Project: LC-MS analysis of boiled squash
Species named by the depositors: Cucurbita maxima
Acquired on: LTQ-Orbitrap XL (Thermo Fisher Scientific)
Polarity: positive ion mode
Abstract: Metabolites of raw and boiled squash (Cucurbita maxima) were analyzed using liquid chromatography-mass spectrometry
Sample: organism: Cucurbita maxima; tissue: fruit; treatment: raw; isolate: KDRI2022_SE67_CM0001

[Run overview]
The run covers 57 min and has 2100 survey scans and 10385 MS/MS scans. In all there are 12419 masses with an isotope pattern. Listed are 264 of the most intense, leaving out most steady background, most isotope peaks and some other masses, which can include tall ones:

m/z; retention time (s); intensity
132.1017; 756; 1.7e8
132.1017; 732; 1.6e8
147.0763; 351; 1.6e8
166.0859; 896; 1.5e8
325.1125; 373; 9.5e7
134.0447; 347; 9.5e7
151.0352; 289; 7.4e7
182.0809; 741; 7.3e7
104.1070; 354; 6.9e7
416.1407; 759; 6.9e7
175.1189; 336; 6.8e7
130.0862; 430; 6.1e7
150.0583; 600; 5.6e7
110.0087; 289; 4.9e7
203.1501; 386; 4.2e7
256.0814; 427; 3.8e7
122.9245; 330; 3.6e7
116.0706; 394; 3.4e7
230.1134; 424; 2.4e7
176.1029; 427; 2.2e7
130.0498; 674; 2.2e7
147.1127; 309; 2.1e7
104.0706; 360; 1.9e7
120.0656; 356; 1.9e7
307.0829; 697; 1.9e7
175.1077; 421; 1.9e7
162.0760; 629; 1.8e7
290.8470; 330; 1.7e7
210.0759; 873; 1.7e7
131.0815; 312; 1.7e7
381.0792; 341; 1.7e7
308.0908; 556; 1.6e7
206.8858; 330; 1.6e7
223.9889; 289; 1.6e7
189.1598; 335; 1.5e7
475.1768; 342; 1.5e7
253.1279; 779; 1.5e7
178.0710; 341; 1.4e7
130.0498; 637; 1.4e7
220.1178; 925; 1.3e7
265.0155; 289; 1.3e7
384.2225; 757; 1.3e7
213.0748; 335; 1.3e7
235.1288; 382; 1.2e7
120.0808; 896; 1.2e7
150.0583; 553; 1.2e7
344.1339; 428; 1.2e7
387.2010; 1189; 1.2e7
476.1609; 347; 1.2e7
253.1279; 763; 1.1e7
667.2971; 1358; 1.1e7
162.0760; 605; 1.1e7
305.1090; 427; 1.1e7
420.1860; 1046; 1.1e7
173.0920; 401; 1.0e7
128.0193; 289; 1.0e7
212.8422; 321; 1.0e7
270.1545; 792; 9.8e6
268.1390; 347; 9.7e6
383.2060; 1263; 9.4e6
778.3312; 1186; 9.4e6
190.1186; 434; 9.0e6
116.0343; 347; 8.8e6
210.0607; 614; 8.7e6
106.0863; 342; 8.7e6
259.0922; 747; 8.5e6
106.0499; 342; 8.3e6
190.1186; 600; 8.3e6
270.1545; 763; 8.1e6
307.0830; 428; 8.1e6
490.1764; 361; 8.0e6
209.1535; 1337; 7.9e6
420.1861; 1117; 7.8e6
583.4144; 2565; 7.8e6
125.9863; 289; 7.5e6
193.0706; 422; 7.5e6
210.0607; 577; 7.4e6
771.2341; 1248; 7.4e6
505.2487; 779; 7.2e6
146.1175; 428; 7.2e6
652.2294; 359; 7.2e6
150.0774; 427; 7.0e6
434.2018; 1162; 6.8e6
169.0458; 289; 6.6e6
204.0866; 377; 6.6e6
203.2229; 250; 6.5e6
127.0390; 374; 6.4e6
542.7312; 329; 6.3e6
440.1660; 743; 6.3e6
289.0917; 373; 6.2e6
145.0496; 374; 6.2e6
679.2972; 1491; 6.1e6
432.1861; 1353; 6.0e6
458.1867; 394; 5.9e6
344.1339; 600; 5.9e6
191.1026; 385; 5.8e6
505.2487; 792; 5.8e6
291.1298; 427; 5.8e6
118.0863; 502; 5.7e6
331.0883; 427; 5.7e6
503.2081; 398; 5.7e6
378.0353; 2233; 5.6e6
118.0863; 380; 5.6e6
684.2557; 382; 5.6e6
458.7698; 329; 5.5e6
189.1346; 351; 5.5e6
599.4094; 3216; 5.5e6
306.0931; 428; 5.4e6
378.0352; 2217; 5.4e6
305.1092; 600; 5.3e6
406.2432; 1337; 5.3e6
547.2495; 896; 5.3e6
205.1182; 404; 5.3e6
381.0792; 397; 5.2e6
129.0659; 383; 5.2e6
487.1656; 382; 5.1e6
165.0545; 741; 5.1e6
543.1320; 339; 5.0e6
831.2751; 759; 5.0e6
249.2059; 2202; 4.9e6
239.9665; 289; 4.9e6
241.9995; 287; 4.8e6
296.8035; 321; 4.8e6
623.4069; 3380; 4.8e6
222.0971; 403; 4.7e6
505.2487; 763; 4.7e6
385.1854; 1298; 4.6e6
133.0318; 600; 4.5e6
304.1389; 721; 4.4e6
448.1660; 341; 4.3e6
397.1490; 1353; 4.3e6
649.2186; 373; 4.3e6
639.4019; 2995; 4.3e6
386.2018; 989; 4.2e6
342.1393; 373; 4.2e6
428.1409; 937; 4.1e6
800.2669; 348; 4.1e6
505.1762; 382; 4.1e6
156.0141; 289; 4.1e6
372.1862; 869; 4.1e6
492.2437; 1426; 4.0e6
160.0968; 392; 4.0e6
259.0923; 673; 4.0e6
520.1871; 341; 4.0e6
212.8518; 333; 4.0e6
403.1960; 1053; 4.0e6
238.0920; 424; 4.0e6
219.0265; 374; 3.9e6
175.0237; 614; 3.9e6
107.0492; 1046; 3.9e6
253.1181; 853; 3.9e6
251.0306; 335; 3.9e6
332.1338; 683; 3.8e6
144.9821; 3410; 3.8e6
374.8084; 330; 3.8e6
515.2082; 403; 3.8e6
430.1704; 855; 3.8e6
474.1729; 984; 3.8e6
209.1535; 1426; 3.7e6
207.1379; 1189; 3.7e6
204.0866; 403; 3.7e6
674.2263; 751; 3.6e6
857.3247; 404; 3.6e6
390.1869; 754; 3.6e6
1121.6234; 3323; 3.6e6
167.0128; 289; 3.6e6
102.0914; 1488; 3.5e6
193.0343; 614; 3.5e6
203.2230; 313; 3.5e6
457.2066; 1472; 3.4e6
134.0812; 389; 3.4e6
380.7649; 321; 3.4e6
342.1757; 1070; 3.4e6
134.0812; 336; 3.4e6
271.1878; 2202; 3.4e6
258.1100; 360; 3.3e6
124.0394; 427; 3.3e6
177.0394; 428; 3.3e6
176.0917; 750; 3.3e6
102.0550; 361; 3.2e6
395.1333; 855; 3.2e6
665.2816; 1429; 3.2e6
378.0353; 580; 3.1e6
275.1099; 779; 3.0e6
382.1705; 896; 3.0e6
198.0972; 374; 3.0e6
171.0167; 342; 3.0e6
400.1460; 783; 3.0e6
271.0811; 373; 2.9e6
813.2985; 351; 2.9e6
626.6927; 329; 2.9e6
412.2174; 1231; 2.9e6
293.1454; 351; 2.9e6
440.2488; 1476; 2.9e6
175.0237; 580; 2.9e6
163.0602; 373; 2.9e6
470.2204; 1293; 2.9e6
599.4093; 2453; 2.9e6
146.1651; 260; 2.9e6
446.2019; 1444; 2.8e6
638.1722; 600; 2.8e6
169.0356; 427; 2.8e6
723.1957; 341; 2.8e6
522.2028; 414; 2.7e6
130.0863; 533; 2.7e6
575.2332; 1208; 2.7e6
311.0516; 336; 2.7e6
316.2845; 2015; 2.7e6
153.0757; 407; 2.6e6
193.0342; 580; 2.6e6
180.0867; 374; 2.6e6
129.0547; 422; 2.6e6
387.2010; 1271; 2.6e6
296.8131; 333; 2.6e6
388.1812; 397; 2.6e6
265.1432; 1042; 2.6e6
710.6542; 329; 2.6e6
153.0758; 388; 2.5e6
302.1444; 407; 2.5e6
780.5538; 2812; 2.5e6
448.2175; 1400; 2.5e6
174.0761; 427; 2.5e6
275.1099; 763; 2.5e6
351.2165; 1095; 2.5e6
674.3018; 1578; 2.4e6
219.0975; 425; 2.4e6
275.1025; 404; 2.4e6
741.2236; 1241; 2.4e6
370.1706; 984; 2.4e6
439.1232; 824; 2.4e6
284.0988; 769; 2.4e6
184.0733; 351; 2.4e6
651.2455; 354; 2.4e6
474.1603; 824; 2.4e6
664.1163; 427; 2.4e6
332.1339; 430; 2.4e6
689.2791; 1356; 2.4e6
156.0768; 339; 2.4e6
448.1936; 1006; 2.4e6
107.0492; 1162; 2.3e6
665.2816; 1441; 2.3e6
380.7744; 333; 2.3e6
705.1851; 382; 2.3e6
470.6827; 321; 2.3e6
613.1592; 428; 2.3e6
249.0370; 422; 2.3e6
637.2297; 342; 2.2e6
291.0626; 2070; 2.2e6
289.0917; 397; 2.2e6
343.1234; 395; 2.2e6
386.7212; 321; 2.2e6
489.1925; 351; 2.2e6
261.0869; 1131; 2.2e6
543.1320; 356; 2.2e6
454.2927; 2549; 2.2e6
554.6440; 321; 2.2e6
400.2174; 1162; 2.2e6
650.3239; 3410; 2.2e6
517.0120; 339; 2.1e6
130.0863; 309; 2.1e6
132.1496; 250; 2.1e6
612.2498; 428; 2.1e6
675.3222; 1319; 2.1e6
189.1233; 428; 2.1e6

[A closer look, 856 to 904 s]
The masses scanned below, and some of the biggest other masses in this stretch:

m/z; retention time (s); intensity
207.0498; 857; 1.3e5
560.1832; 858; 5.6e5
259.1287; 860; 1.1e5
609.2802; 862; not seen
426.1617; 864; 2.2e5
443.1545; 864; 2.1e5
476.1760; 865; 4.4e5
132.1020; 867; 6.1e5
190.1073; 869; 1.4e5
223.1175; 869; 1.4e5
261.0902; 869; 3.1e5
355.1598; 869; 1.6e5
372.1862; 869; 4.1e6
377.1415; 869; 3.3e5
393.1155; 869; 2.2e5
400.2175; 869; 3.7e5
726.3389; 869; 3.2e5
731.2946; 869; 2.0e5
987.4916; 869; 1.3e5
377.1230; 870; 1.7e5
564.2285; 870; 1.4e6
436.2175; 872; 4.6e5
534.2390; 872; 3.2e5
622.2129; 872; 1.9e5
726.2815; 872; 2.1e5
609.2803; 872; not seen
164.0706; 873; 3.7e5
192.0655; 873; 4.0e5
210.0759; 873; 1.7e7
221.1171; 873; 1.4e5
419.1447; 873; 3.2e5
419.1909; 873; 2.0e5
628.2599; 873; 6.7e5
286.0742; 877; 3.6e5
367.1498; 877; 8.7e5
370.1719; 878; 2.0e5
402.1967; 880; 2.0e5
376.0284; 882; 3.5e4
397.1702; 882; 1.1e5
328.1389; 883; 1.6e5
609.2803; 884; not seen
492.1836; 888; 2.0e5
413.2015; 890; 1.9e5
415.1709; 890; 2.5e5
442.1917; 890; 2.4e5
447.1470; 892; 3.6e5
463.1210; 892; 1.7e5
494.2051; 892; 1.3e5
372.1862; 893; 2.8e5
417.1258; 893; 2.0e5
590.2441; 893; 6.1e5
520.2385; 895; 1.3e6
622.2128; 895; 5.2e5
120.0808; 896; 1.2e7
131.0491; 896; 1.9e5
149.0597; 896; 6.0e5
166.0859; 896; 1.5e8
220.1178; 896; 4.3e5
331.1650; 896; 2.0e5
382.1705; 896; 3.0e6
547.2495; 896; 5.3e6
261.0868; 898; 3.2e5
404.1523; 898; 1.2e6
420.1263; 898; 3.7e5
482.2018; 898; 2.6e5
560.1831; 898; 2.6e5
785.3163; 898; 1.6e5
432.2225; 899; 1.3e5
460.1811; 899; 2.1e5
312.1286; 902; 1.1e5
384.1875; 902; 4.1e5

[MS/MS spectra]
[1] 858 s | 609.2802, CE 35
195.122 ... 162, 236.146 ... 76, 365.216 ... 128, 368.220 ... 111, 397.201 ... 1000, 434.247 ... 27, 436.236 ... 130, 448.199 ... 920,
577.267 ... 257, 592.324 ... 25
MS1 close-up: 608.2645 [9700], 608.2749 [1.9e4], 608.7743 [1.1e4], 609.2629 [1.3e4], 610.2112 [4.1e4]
Tentative composition C33H41N2O9+. This scan alone may not settle the call.
Candidates for C33H40N2O9 [M+H]+, with the chance of each:
  20% Reserpine, COC(=O)C1C2CC3c4[nH]c5cc(OC)ccc5c4CCN3CC2CC(OC(=O)c2cc(OC)c(OC)c(OC)c2)C1OC
  14% Methoserpidine, COC(=O)C1C2CC3c4[nH]c5ccc(OC)cc5c4CCN3CC2CC(OC(=O)c2cc(OC)c(OC)c(OC)c2)C1OC
  66% something else
Peak formulas, by exact mass:
  448.199 C23H30NO8+
  397.201 C24H29O5+
  368.220 C23H30NO3+
  365.216 C17H33O8+
  236.146 C17H18N+
  195.122 C8H19O5+

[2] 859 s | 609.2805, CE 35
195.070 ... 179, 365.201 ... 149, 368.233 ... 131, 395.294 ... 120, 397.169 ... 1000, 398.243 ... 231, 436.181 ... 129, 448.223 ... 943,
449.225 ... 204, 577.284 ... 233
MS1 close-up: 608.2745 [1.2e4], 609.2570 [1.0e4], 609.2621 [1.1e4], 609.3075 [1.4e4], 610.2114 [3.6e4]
[M+H]+ of C33H40N2O9, probably Reserpine, COC(=O)C1C2CC3c4[nH]c5cc(OC)ccc5c4CCN3CC2CC(OC(=O)c2cc(OC)c(OC)c(OC)c2)C1OC. This scan alone may not settle the call.
Candidates for C33H40N2O9 [M+H]+, with the chance of each:
  86% Reserpine, COC(=O)C1C2CC3c4[nH]c5cc(OC)ccc5c4CCN3CC2CC(OC(=O)c2cc(OC)c(OC)c(OC)c2)C1OC
  5% Methoserpidine, COC(=O)C1C2CC3c4[nH]c5ccc(OC)cc5c4CCN3CC2CC(OC(=O)c2cc(OC)c(OC)c(OC)c2)C1OC
  9% something else
Peak formulas, by exact mass:
  365.201 C26H25N2+

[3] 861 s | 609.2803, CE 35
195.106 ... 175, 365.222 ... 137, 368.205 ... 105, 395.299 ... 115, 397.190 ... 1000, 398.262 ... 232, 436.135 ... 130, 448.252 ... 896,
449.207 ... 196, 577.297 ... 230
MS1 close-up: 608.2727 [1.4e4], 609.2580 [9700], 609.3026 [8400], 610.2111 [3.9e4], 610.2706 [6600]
Likely Reserpine, COC(=O)C1C2CC3c4[nH]c5cc(OC)ccc5c4CCN3CC2CC(OC(=O)c2cc(OC)c(OC)c(OC)c2)C1OC or a close isomer (C33H40N2O9, [M+H]+). This scan alone may not settle the call.
Candidates for C33H40N2O9 [M+H]+, with the chance of each:
  40% Reserpine, COC(=O)C1C2CC3c4[nH]c5cc(OC)ccc5c4CCN3CC2CC(OC(=O)c2cc(OC)c(OC)c(OC)c2)C1OC
  14% Methoserpidine, COC(=O)C1C2CC3c4[nH]c5ccc(OC)cc5c4CCN3CC2CC(OC(=O)c2cc(OC)c(OC)c(OC)c2)C1OC
  46% something else
Peak formulas, by exact mass:
  436.135 C24H22NO7+
  397.190 C26H25N2O2+
  368.205 C19H30NO6+
  365.222 C23H29N2O2+

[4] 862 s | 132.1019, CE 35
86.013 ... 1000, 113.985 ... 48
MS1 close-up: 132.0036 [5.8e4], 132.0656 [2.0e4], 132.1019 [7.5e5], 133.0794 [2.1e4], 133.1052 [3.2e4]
Tentative composition C6H14NO2+. Much of the strong signal is not assigned to this ion.

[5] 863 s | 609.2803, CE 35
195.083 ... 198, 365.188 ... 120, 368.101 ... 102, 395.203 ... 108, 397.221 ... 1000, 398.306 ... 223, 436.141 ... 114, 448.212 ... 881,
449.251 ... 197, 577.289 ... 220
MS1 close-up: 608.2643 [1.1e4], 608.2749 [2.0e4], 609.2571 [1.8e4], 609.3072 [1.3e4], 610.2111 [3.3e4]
Likely Reserpine, COC(=O)C1C2CC3c4[nH]c5cc(OC)ccc5c4CCN3CC2CC(OC(=O)c2cc(OC)c(OC)c(OC)c2)C1OC or a close isomer (C33H40N2O9, [M+H]+). This scan alone may not settle the call.
Candidates for C33H40N2O9 [M+H]+, with the chance of each:
  40% Reserpine, COC(=O)C1C2CC3c4[nH]c5cc(OC)ccc5c4CCN3CC2CC(OC(=O)c2cc(OC)c(OC)c(OC)c2)C1OC
  14% Methoserpidine, COC(=O)C1C2CC3c4[nH]c5ccc(OC)cc5c4CCN3CC2CC(OC(=O)c2cc(OC)c(OC)c(OC)c2)C1OC
  46% something else
Peak formulas, by exact mass:
  448.212 C27H30NO5+
  436.141 C24H22NO7+

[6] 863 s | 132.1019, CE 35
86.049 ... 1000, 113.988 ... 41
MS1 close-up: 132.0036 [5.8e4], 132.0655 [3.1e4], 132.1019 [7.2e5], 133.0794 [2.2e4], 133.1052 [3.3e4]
Tentative composition C6H14NO2+. Much of the strong signal is not assigned to this ion.

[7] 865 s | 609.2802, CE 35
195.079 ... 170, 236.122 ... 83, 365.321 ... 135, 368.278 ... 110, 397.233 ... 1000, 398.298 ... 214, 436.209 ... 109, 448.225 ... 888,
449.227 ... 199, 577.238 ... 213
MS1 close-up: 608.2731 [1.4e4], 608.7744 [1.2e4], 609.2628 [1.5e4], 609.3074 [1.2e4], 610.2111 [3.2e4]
Likely Reserpine, COC(=O)C1C2CC3c4[nH]c5cc(OC)ccc5c4CCN3CC2CC(OC(=O)c2cc(OC)c(OC)c(OC)c2)C1OC or a close isomer (C33H40N2O9, [M+H]+). This scan alone may not settle the call.
Candidates for C33H40N2O9 [M+H]+, with the chance of each:
  40% Reserpine, COC(=O)C1C2CC3c4[nH]c5cc(OC)ccc5c4CCN3CC2CC(OC(=O)c2cc(OC)c(OC)c(OC)c2)C1OC
  14% Methoserpidine, COC(=O)C1C2CC3c4[nH]c5ccc(OC)cc5c4CCN3CC2CC(OC(=O)c2cc(OC)c(OC)c(OC)c2)C1OC
  46% something else
Peak formulas, by exact mass:
  448.225 C31H30NO2+
  195.079 C14H11O+

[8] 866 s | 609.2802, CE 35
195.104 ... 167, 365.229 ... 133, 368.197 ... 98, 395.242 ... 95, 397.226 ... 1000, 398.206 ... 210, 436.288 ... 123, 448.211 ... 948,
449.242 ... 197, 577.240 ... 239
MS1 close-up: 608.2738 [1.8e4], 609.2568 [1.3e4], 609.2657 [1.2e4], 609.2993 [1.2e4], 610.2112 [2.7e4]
Likely Reserpine, COC(=O)C1C2CC3c4[nH]c5cc(OC)ccc5c4CCN3CC2CC(OC(=O)c2cc(OC)c(OC)c(OC)c2)C1OC or a close isomer (C33H40N2O9, [M+H]+). This scan alone may not settle the call.
Candidates for C33H40N2O9 [M+H]+, with the chance of each:
  40% Reserpine, COC(=O)C1C2CC3c4[nH]c5cc(OC)ccc5c4CCN3CC2CC(OC(=O)c2cc(OC)c(OC)c(OC)c2)C1OC
  14% Methoserpidine, COC(=O)C1C2CC3c4[nH]c5ccc(OC)cc5c4CCN3CC2CC(OC(=O)c2cc(OC)c(OC)c(OC)c2)C1OC
  46% something else
Peak formulas, by exact mass:
  449.242 C27H33N2O4+
  448.211 C27H30NO5+

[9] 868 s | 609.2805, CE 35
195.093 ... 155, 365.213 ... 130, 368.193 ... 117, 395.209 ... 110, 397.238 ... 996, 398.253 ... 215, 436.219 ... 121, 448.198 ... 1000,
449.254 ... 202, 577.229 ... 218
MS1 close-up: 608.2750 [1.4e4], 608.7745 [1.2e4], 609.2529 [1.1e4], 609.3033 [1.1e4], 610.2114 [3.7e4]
Tentatively Reserpine, COC(=O)C1C2CC3c4[nH]c5cc(OC)ccc5c4CCN3CC2CC(OC(=O)c2cc(OC)c(OC)c(OC)c2)C1OC (C33H40N2O9, [M+H]+). This scan alone may not settle the call.
Candidates for C33H40N2O9 [M+H]+, with the chance of each:
  52% Reserpine, COC(=O)C1C2CC3c4[nH]c5cc(OC)ccc5c4CCN3CC2CC(OC(=O)c2cc(OC)c(OC)c(OC)c2)C1OC
  20% Methoserpidine, COC(=O)C1C2CC3c4[nH]c5ccc(OC)cc5c4CCN3CC2CC(OC(=O)c2cc(OC)c(OC)c(OC)c2)C1OC
  28% something else
Peak formulas, by exact mass:
  449.254 C25H37O7+
  448.198 C23H30NO8+
  397.238 C25H33O4+
  368.193 C15H30NO9+
  365.213 C24H29O3+
  195.093 C13H11N2+

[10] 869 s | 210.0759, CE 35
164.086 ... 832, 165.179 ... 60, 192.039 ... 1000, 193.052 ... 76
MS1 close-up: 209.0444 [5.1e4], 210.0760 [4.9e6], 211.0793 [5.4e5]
Tentative composition C10H12NO4+. This scan alone may not settle the call. Much of the strong signal is not assigned to this ion.

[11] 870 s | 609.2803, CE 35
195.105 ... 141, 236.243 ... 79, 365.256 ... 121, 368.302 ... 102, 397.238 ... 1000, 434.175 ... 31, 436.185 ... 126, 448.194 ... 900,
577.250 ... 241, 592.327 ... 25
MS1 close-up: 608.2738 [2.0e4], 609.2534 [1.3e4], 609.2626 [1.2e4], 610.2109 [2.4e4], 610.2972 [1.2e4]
Tentatively Reserpine, COC(=O)C1C2CC3c4[nH]c5cc(OC)ccc5c4CCN3CC2CC(OC(=O)c2cc(OC)c(OC)c(OC)c2)C1OC (C33H40N2O9, [M+H]+).
Candidates for C33H40N2O9 [M+H]+, with the chance of each:
  54% Reserpine, COC(=O)C1C2CC3c4[nH]c5cc(OC)ccc5c4CCN3CC2CC(OC(=O)c2cc(OC)c(OC)c(OC)c2)C1OC
  46% something else
Peak formulas, by exact mass:
  577.250 C32H37N2O8+ loss of CH4O
  397.238 C25H33O4+

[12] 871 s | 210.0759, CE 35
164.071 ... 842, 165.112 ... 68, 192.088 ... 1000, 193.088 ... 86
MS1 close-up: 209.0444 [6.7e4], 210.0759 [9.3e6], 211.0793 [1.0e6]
Tentative composition C10H12NO4+. This scan alone may not settle the call. Much of the strong signal is not assigned to this ion.

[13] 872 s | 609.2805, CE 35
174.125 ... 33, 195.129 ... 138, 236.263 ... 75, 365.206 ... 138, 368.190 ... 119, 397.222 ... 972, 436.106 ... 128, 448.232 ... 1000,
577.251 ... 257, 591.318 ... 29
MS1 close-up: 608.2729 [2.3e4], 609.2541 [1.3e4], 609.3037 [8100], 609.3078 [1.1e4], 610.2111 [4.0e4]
Tentatively Reserpine, COC(=O)C1C2CC3c4[nH]c5cc(OC)ccc5c4CCN3CC2CC(OC(=O)c2cc(OC)c(OC)c(OC)c2)C1OC (C33H40N2O9, [M+H]+). This scan alone may not settle the call.
Candidates for C33H40N2O9 [M+H]+, with the chance of each:
  52% Reserpine, COC(=O)C1C2CC3c4[nH]c5cc(OC)ccc5c4CCN3CC2CC(OC(=O)c2cc(OC)c(OC)c(OC)c2)C1OC
  16% Methoserpidine, COC(=O)C1C2CC3c4[nH]c5ccc(OC)cc5c4CCN3CC2CC(OC(=O)c2cc(OC)c(OC)c(OC)c2)C1OC
  32% something else
Peak formulas, by exact mass:
  577.251 C32H37N2O8+ loss of CH4O
  448.232 C24H34NO7+
  436.106 C23H18NO8+
  397.222 C21H33O7+
  368.190 C15H30NO9+
  365.206 C19H29N2O5+

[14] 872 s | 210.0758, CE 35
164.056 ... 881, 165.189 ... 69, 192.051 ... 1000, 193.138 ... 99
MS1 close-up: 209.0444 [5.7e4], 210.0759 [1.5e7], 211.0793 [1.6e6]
Tentative composition C10H12NO4+. This scan alone may not settle the call. Much of the strong signal is not assigned to this ion.

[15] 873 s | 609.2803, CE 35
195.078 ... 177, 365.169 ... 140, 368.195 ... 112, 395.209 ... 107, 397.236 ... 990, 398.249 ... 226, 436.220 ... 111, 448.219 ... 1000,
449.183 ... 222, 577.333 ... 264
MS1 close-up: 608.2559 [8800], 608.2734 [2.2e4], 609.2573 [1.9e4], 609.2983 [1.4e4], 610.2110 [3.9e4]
Tentatively Reserpine, COC(=O)C1C2CC3c4[nH]c5cc(OC)ccc5c4CCN3CC2CC(OC(=O)c2cc(OC)c(OC)c(OC)c2)C1OC (C33H40N2O9, [M+H]+). This scan alone may not settle the call.
Candidates for C33H40N2O9 [M+H]+, with the chance of each:
  51% Reserpine, COC(=O)C1C2CC3c4[nH]c5cc(OC)ccc5c4CCN3CC2CC(OC(=O)c2cc(OC)c(OC)c(OC)c2)C1OC
  14% Methoserpidine, COC(=O)C1C2CC3c4[nH]c5ccc(OC)cc5c4CCN3CC2CC(OC(=O)c2cc(OC)c(OC)c(OC)c2)C1OC
  35% something else
Peak formulas, by exact mass:
  449.183 C23H29O9+
  398.249 C28H32NO+
  365.169 C18H25N2O6+
  195.078 C9H11N2O3+

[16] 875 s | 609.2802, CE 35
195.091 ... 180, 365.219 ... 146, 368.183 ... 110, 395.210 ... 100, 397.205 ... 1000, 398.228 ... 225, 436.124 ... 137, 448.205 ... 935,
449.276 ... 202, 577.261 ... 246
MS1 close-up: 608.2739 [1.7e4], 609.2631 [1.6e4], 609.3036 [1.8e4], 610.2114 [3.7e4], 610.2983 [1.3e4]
Tentatively Reserpine, COC(=O)C1C2CC3c4[nH]c5cc(OC)ccc5c4CCN3CC2CC(OC(=O)c2cc(OC)c(OC)c(OC)c2)C1OC (C33H40N2O9, [M+H]+).
Candidates for C33H40N2O9 [M+H]+, with the chance of each:
  56% Reserpine, COC(=O)C1C2CC3c4[nH]c5cc(OC)ccc5c4CCN3CC2CC(OC(=O)c2cc(OC)c(OC)c(OC)c2)C1OC
  24% Methoserpidine, COC(=O)C1C2CC3c4[nH]c5ccc(OC)cc5c4CCN3CC2CC(OC(=O)c2cc(OC)c(OC)c(OC)c2)C1OC
  20% something else
Peak formulas, by exact mass:
  195.091 C13H11N2+

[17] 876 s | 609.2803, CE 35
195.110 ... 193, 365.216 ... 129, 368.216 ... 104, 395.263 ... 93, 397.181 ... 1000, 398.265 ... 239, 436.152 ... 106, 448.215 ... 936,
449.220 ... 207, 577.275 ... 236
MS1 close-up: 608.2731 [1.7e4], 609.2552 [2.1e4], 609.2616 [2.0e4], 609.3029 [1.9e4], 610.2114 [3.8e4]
Tentatively Reserpine, COC(=O)C1C2CC3c4[nH]c5cc(OC)ccc5c4CCN3CC2CC(OC(=O)c2cc(OC)c(OC)c(OC)c2)C1OC (C33H40N2O9, [M+H]+). This scan alone may not settle the call.
Candidates for C33H40N2O9 [M+H]+, with the chance of each:
  52% Reserpine, COC(=O)C1C2CC3c4[nH]c5cc(OC)ccc5c4CCN3CC2CC(OC(=O)c2cc(OC)c(OC)c(OC)c2)C1OC
  20% Methoserpidine, COC(=O)C1C2CC3c4[nH]c5ccc(OC)cc5c4CCN3CC2CC(OC(=O)c2cc(OC)c(OC)c(OC)c2)C1OC
  28% something else
Peak formulas, by exact mass:
  397.181 C27H25O3+
  365.216 C17H33O8+

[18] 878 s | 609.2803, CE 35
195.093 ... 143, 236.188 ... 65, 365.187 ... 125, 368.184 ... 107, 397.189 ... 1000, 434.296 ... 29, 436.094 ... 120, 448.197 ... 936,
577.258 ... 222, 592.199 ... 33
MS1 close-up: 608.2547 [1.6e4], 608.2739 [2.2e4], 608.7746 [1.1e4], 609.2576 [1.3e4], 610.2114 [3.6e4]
Tentatively Reserpine, COC(=O)C1C2CC3c4[nH]c5cc(OC)ccc5c4CCN3CC2CC(OC(=O)c2cc(OC)c(OC)c(OC)c2)C1OC (C33H40N2O9, [M+H]+).
Candidates for C33H40N2O9 [M+H]+, with the chance of each:
  62% Reserpine, COC(=O)C1C2CC3c4[nH]c5cc(OC)ccc5c4CCN3CC2CC(OC(=O)c2cc(OC)c(OC)c(OC)c2)C1OC
  10% Methoserpidine, COC(=O)C1C2CC3c4[nH]c5ccc(OC)cc5c4CCN3CC2CC(OC(=O)c2cc(OC)c(OC)c(OC)c2)C1OC
  28% something else
Peak formulas, by exact mass:
  577.258 C32H37N2O8+ loss of CH4O
  448.197 C23H30NO8+
  368.184 C22H26NO4+
  195.093 C13H11N2+

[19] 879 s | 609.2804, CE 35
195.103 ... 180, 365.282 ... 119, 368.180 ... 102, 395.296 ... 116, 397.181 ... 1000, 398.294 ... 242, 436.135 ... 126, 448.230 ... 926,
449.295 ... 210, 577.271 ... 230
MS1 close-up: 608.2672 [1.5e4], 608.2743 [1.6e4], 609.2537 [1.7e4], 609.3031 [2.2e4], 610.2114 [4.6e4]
Tentatively Reserpine, COC(=O)C1C2CC3c4[nH]c5cc(OC)ccc5c4CCN3CC2CC(OC(=O)c2cc(OC)c(OC)c(OC)c2)C1OC (C33H40N2O9, [M+H]+). This scan alone may not settle the call.
Candidates for C33H40N2O9 [M+H]+, with the chance of each:
  52% Reserpine, COC(=O)C1C2CC3c4[nH]c5cc(OC)ccc5c4CCN3CC2CC(OC(=O)c2cc(OC)c(OC)c(OC)c2)C1OC
  20% Methoserpidine, COC(=O)C1C2CC3c4[nH]c5ccc(OC)cc5c4CCN3CC2CC(OC(=O)c2cc(OC)c(OC)c(OC)c2)C1OC
  28% something else
Peak formulas, by exact mass:
  436.135 C24H22NO7+
  397.181 C27H25O3+
  195.103 C11H15O3+

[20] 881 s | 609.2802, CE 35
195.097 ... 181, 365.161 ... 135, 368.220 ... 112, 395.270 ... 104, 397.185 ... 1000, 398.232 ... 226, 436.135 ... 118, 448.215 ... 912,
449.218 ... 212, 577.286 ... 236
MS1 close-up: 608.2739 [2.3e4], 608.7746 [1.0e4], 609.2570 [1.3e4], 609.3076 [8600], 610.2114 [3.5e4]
Tentatively Reserpine, COC(=O)C1C2CC3c4[nH]c5cc(OC)ccc5c4CCN3CC2CC(OC(=O)c2cc(OC)c(OC)c(OC)c2)C1OC (C33H40N2O9, [M+H]+). This scan alone may not settle the call.
Candidates for C33H40N2O9 [M+H]+, with the chance of each:
  53% Reserpine, COC(=O)C1C2CC3c4[nH]c5cc(OC)ccc5c4CCN3CC2CC(OC(=O)c2cc(OC)c(OC)c(OC)c2)C1OC
  3% Methoserpidine, COC(=O)C1C2CC3c4[nH]c5ccc(OC)cc5c4CCN3CC2CC(OC(=O)c2cc(OC)c(OC)c(OC)c2)C1OC
  44% something else
Peak formulas, by exact mass:
  398.232 C24H32NO4+
  397.185 C20H29O8+
  368.220 C23H30NO3+
  365.161 C19H25O7+
  195.097 C6H15N2O5+

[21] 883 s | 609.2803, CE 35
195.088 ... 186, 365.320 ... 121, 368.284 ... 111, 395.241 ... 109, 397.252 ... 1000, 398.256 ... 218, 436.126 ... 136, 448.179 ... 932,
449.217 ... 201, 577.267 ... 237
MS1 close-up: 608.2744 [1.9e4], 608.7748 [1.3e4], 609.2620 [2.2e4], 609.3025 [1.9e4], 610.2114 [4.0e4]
Tentatively Reserpine, COC(=O)C1C2CC3c4[nH]c5cc(OC)ccc5c4CCN3CC2CC(OC(=O)c2cc(OC)c(OC)c(OC)c2)C1OC (C33H40N2O9, [M+H]+). This scan alone may not settle the call.
Candidates for C33H40N2O9 [M+H]+, with the chance of each:
  58% Reserpine, COC(=O)C1C2CC3c4[nH]c5cc(OC)ccc5c4CCN3CC2CC(OC(=O)c2cc(OC)c(OC)c(OC)c2)C1OC
  8% Methoserpidine, COC(=O)C1C2CC3c4[nH]c5ccc(OC)cc5c4CCN3CC2CC(OC(=O)c2cc(OC)c(OC)c(OC)c2)C1OC
  34% something else
Peak formulas, by exact mass:
  449.217 C24H33O8+
  448.179 C26H26NO6+

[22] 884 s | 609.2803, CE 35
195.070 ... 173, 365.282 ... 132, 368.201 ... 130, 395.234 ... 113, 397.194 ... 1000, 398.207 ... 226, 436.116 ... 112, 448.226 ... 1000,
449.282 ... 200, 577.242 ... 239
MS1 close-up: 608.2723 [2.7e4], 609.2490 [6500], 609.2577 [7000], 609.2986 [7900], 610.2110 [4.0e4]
Tentatively Reserpine, COC(=O)C1C2CC3c4[nH]c5cc(OC)ccc5c4CCN3CC2CC(OC(=O)c2cc(OC)c(OC)c(OC)c2)C1OC (C33H40N2O9, [M+H]+). This scan alone may not settle the call.
Candidates for C33H40N2O9 [M+H]+, with the chance of each:
  51% Reserpine, COC(=O)C1C2CC3c4[nH]c5cc(OC)ccc5c4CCN3CC2CC(OC(=O)c2cc(OC)c(OC)c(OC)c2)C1OC
  12% Methoserpidine, COC(=O)C1C2CC3c4[nH]c5ccc(OC)cc5c4CCN3CC2CC(OC(=O)c2cc(OC)c(OC)c(OC)c2)C1OC
  37% something else
Peak formulas, by exact mass:
  449.282 C28H37N2O3+
  448.226 C31H30NO2+
  368.201 C26H26NO+

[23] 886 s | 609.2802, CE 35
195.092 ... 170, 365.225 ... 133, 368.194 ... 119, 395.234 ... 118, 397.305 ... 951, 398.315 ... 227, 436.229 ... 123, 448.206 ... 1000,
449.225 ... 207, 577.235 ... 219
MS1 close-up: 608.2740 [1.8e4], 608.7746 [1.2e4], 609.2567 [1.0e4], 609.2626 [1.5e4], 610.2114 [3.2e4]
Tentatively Reserpine, COC(=O)C1C2CC3c4[nH]c5cc(OC)ccc5c4CCN3CC2CC(OC(=O)c2cc(OC)c(OC)c(OC)c2)C1OC (C33H40N2O9, [M+H]+). This scan alone may not settle the call.
Candidates for C33H40N2O9 [M+H]+, with the chance of each:
  56% Reserpine, COC(=O)C1C2CC3c4[nH]c5cc(OC)ccc5c4CCN3CC2CC(OC(=O)c2cc(OC)c(OC)c(OC)c2)C1OC
  10% Methoserpidine, COC(=O)C1C2CC3c4[nH]c5ccc(OC)cc5c4CCN3CC2CC(OC(=O)c2cc(OC)c(OC)c(OC)c2)C1OC
  34% something else
Peak formulas, by exact mass:
  436.229 C30H30NO2+
  195.092 C13H11N2+

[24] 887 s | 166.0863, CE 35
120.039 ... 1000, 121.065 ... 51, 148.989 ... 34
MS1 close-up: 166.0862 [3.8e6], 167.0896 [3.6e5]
Tentative composition C9H12NO2+. This scan alone may not settle the call. Much of the strong signal is not assigned to this ion.

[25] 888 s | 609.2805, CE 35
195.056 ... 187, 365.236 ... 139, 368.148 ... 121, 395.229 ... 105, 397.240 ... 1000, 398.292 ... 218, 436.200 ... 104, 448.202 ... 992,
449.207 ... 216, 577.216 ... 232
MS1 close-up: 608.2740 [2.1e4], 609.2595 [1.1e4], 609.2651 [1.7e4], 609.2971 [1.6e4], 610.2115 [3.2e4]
Tentatively Reserpine, COC(=O)C1C2CC3c4[nH]c5cc(OC)ccc5c4CCN3CC2CC(OC(=O)c2cc(OC)c(OC)c(OC)c2)C1OC (C33H40N2O9, [M+H]+).
Candidates for C33H40N2O9 [M+H]+, with the chance of each:
  62% Reserpine, COC(=O)C1C2CC3c4[nH]c5cc(OC)ccc5c4CCN3CC2CC(OC(=O)c2cc(OC)c(OC)c(OC)c2)C1OC
  38% something else
Peak formulas, by exact mass:
  368.148 C21H22NO5+
  195.056 C12H7N2O+

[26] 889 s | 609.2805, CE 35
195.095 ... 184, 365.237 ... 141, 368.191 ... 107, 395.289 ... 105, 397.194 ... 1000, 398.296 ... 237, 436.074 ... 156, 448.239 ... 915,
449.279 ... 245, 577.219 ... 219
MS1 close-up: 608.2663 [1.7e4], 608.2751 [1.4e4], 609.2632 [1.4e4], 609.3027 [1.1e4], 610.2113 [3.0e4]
Tentatively Reserpine, COC(=O)C1C2CC3c4[nH]c5cc(OC)ccc5c4CCN3CC2CC(OC(=O)c2cc(OC)c(OC)c(OC)c2)C1OC (C33H40N2O9, [M+H]+). This scan alone may not settle the call.
Candidates for C33H40N2O9 [M+H]+, with the chance of each:
  50% Reserpine, COC(=O)C1C2CC3c4[nH]c5cc(OC)ccc5c4CCN3CC2CC(OC(=O)c2cc(OC)c(OC)c(OC)c2)C1OC
  12% Methoserpidine, COC(=O)C1C2CC3c4[nH]c5ccc(OC)cc5c4CCN3CC2CC(OC(=O)c2cc(OC)c(OC)c(OC)c2)C1OC
  38% something else
Peak formulas, by exact mass:
  449.279 C28H37N2O3+
  368.191 C15H30NO9+

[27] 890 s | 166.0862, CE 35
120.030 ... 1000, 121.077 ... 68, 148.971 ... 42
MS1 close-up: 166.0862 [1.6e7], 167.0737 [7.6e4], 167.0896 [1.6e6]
The ion is C9H12NO2+. This scan alone may not settle the call. Much of the strong signal is not assigned to this ion.

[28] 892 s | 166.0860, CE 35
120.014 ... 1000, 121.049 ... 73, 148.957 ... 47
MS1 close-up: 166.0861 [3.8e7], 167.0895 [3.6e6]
Tentative composition C9H12NO2+. This scan alone may not settle the call. Much of the strong signal is not assigned to this ion.

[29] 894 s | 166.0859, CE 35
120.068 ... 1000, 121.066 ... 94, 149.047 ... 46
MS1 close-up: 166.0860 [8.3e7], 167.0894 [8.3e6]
Tentative composition C9H12NO2+. This scan alone may not settle the call. Much of the strong signal is not assigned to this ion.

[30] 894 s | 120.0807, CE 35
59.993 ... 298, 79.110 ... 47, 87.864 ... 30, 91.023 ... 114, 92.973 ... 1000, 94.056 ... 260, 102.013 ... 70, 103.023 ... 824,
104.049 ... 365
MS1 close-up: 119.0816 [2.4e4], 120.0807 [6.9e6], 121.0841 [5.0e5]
Tentative composition C8H10N+. May be an in-source fragment. Much of the strong signal is not assigned to this ion.

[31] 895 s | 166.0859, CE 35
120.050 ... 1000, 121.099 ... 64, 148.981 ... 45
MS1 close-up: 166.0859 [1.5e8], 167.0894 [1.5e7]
Tentative composition C9H12NO2+. This scan alone may not settle the call. Much of the strong signal is not assigned to this ion.

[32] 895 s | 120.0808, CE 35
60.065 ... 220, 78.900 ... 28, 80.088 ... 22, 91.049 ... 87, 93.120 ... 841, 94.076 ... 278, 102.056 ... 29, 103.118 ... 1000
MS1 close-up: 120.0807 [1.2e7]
Tentative composition C8H10N+. May be an in-source fragment. Much of the strong signal is not assigned to this ion.

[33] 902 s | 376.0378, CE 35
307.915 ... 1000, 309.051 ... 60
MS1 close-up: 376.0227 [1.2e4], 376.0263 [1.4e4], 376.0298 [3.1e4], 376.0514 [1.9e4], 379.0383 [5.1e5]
The ion is C15H17Cl3N3O2+. This scan alone may not settle the call. Much of the strong signal is not assigned to this ion.

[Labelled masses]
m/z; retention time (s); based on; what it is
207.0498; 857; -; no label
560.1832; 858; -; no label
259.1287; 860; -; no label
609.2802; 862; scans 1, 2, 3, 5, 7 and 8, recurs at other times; likely Reserpine, C33H40N2O9 [M+H]+, often an added standard (not in the survey scan, so doubtful) (perhaps background, or a peak's tail)
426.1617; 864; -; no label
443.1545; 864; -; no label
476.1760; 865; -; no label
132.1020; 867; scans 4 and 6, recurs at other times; tentatively C6H14NO2+ (the spectrum may be mixed) (perhaps background, or a peak's tail)
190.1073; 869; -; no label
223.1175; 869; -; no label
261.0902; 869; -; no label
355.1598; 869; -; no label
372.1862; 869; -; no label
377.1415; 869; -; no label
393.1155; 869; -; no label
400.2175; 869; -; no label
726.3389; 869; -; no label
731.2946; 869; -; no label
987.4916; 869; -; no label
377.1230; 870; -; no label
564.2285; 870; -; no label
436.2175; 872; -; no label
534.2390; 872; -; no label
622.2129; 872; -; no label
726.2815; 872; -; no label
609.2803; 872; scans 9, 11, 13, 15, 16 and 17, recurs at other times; tentatively Reserpine, C33H40N2O9 [M+H]+, often an added standard (not in the survey scan, so doubtful) (perhaps background, or a peak's tail)
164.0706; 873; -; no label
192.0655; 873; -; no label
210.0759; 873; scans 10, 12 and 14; tentatively C10H12NO4+ (the spectrum may be mixed)
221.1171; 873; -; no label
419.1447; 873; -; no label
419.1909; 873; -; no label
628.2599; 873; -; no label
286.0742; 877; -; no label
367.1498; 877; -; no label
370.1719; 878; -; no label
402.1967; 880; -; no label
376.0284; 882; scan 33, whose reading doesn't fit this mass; no label
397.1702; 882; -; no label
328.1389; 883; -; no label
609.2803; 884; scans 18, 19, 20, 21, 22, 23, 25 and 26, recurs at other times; tentatively Reserpine, C33H40N2O9 [M+H]+, often an added standard (not in the survey scan, so doubtful) (perhaps background, or a peak's tail)
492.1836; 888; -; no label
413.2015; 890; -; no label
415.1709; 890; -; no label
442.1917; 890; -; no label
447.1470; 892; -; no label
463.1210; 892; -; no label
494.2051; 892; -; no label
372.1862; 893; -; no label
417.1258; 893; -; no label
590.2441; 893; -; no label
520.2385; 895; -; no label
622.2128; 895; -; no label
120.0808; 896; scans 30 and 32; tentatively C8H10N+ (the spectrum may be mixed)
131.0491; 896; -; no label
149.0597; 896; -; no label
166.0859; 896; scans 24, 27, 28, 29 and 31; tentatively C9H12NO2+ (the spectrum may be mixed)
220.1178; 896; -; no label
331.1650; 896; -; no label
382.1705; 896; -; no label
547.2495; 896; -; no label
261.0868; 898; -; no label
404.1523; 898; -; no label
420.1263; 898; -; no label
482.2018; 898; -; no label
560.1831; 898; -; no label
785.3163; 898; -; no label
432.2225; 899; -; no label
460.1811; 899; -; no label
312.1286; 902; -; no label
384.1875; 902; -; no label